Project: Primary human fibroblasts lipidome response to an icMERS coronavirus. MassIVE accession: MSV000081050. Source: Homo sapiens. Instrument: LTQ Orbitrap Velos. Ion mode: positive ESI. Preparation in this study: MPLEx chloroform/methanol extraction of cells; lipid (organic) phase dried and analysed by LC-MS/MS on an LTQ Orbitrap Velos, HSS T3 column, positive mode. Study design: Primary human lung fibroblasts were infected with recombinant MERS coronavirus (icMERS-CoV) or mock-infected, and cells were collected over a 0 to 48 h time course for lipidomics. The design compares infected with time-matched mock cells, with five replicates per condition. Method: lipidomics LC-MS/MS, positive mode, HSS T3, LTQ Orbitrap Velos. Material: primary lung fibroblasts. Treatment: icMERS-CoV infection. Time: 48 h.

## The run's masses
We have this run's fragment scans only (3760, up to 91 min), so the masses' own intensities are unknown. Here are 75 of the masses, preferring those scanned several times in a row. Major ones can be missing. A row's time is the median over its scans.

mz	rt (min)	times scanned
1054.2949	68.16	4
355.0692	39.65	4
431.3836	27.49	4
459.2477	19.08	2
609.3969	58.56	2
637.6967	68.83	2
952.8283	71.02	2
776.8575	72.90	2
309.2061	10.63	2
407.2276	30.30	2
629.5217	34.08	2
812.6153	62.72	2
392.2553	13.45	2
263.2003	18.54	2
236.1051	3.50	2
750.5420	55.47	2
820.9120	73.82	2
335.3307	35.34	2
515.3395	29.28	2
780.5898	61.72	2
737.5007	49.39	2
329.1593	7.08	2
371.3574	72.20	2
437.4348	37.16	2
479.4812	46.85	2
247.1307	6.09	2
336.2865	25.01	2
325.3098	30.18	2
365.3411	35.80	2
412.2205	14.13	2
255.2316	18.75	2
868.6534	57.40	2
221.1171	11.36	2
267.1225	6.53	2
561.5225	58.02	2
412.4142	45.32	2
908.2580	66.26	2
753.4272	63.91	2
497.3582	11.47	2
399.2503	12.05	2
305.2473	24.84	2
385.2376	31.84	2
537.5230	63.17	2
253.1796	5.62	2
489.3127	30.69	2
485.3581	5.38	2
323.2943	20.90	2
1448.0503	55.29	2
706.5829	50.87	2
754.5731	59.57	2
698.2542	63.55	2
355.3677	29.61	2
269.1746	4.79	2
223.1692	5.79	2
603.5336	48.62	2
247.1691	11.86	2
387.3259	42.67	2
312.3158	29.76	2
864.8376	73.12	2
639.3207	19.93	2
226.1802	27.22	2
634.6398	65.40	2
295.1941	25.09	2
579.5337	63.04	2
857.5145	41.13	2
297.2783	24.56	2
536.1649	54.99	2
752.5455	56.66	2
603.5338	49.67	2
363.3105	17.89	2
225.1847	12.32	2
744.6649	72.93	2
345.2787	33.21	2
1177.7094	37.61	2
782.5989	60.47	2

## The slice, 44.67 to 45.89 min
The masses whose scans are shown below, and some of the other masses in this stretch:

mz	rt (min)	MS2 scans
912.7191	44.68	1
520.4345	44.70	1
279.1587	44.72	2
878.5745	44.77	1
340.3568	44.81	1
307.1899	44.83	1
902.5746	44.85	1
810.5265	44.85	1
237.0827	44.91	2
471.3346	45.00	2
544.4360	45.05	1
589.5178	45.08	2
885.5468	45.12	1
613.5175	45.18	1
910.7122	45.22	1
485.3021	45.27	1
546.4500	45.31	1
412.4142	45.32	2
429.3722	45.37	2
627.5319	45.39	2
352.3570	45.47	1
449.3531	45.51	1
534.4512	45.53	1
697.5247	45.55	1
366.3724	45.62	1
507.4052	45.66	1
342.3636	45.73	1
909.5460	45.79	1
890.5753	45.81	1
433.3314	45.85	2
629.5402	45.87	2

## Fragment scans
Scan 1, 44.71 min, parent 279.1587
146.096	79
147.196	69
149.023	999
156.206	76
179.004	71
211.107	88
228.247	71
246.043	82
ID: C16H23O4+; most likely C16H22O4 as [M+H]+. No structure assigned. (p = 0.76). Class: Benzene and substituted derivatives.
Assigned peaks:
m/z 149.023 C8H5O3+ loss of C8H18O

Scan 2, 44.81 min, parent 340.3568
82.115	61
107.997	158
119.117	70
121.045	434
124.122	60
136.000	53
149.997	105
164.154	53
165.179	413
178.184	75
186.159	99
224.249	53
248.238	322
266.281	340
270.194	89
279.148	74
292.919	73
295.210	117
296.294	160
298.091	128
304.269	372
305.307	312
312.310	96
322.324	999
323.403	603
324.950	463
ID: Tentative composition C22H46NO+. Much of the strong signal is not assigned to this ion.

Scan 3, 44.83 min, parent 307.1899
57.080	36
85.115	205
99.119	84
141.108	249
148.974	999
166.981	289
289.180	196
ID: Ion formula C18H27O4+; adduct and structure open. A better scan would help confirm this. Much of the strong signal is not assigned to this ion.

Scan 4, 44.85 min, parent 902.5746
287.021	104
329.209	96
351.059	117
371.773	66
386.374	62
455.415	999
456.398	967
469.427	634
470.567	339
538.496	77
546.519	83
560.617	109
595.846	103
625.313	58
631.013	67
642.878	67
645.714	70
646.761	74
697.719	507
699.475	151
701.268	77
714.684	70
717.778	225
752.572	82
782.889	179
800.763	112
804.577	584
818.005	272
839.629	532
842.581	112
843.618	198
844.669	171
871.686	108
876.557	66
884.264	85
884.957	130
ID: Tentative composition C47H85NO13P+. Another ion of the same compound would help confirm this.

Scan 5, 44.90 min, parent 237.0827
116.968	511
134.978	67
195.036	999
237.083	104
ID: Reads as inorganic or metal-containing ion. (p = 0.93)

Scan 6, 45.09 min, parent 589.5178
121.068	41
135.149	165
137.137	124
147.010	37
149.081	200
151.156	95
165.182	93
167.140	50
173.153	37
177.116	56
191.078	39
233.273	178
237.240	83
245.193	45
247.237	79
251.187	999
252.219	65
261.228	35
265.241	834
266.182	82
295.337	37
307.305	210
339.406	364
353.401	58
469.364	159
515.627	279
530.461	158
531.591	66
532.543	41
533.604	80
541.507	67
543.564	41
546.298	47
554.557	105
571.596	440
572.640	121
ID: Ion formula C38H69O4+; adduct and structure open. A better scan would help confirm this. Much of the strong signal is not assigned to this ion.

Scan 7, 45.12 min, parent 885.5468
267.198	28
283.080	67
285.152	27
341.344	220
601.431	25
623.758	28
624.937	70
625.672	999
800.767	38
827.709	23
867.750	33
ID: Ion formula C47H82O13P+; adduct and structure open. A better scan would help confirm this. Much of the strong signal is not assigned to this ion.

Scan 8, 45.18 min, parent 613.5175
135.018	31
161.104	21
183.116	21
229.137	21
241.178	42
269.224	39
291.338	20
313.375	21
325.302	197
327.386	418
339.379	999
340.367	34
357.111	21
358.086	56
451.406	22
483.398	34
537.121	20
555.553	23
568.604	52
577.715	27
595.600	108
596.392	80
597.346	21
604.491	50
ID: Tentative composition C40H69O4+. Much of the strong signal is not assigned to this ion.

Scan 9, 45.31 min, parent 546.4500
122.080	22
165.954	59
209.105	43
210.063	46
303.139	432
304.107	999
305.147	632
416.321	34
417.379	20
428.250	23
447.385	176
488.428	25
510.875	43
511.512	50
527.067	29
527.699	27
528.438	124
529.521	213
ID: Tentative composition C34H60NO4+. A better scan would help confirm this. Much of the strong signal is not assigned to this ion.

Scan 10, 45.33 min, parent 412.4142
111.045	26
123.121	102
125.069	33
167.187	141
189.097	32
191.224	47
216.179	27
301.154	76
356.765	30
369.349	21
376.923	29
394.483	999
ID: Tentative composition C26H54NO2+. Much of the strong signal is not assigned to this ion.

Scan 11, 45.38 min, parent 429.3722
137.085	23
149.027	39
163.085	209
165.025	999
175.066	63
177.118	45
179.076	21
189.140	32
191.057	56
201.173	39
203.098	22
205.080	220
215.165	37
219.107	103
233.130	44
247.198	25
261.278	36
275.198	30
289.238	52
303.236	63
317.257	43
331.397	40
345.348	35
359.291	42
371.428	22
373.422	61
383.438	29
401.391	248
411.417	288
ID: Ion formula C29H49O2+; adduct and structure open. A better scan would help confirm this. Much of the strong signal is not assigned to this ion.

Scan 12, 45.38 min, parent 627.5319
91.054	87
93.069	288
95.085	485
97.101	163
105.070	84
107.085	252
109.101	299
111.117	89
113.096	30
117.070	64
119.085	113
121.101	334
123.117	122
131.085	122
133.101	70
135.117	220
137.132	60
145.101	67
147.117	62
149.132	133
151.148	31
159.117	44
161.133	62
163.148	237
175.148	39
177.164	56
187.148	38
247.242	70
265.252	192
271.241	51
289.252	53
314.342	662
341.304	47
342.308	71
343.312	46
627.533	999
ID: Tentative composition C41H71O4+. (p = 0.82).
Assigned peaks:
m/z 91.054 C7H7+
m/z 93.069 C7H9+
m/z 95.085 C7H11+
m/z 97.101 C7H13+
m/z 105.070 C8H9+
m/z 107.085 C8H11+
m/z 109.101 C8H13+
m/z 111.117 C8H15+
m/z 113.096 C7H13O+
m/z 117.070 C9H9+
m/z 119.085 C9H11+
m/z 121.101 C9H13+
m/z 123.117 C9H15+
m/z 131.085 C10H11+
m/z 133.101 C10H13+
m/z 135.117 C10H15+
m/z 137.132 C10H17+
m/z 145.101 C11H13+
m/z 147.117 C11H15+
m/z 149.132 C11H17+
m/z 151.148 C11H19+
m/z 159.117 C12H15+
m/z 161.133 C12H17+
m/z 163.148 C12H19+
m/z 175.148 C13H19+
m/z 177.164 C13H21+
m/z 187.148 C14H19+
m/z 247.242 C18H31+
m/z 265.252 C18H33O+
m/z 271.241 C20H31+
m/z 289.252 C20H33O+
m/z 341.304 C21H41O3+
m/z 627.533 precursor

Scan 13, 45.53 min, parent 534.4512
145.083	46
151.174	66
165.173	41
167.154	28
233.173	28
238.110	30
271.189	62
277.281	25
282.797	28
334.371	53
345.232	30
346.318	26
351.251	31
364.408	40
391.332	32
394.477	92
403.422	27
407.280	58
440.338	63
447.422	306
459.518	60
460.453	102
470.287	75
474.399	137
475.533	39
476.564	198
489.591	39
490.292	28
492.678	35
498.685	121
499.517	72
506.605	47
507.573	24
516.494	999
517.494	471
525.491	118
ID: Tentative composition C33H60NO4+. Much of the strong signal is not assigned to this ion.

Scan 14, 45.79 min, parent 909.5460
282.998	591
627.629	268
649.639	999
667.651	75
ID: Tentative composition C47H83NaO13P+. A better scan would help confirm this. Much of the strong signal is not assigned to this ion.

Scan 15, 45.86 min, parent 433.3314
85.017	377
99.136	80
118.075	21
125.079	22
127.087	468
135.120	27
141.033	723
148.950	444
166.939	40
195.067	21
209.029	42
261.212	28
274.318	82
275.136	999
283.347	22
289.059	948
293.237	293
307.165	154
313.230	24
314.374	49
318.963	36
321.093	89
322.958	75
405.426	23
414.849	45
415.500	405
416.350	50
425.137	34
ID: Tentative composition C27H45O4+. A better scan would help confirm this. Much of the strong signal is not assigned to this ion.

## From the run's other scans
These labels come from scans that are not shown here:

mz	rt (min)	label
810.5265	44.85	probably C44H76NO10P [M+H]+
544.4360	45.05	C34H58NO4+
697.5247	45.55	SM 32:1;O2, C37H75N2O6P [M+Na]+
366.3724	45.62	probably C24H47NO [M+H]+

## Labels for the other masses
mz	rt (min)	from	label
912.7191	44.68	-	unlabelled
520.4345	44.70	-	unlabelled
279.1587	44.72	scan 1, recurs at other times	probably C16H22O4 [M+H]+ (perhaps background, or a peak's tail)
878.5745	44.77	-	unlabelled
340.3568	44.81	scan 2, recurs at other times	tentatively C22H46NO+ (the spectrum may be mixed) (perhaps background, or a peak's tail)
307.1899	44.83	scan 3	probably C18H27O4+ (the spectrum may be mixed)
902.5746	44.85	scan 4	tentatively C47H85NO13P+
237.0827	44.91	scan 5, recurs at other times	probably an inorganic or metal-containing ion (perhaps background, or a peak's tail)
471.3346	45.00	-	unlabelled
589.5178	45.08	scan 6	probably C38H69O4+ (the spectrum may be mixed)
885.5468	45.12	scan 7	probably C47H82O13P+ (the spectrum may be mixed)
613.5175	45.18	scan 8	tentatively C40H69O4+ (the spectrum may be mixed)
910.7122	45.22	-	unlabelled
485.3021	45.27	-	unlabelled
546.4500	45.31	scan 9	tentatively C34H60NO4+ (the spectrum may be mixed)
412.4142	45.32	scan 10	tentatively C26H54NO2+ (the spectrum may be mixed)
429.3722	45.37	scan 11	probably C29H49O2+ (the spectrum may be mixed)
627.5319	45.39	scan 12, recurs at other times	tentatively C41H71O4+ (perhaps background, or a peak's tail)
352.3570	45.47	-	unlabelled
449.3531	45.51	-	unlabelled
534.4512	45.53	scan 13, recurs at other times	tentatively C33H60NO4+ (the spectrum may be mixed) (perhaps background, or a peak's tail)
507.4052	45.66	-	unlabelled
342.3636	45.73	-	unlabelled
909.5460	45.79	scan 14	tentatively C47H83NaO13P+ (the spectrum may be mixed)
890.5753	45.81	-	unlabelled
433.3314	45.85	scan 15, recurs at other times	tentatively C27H45O4+ (the spectrum may be mixed) (perhaps background, or a peak's tail)
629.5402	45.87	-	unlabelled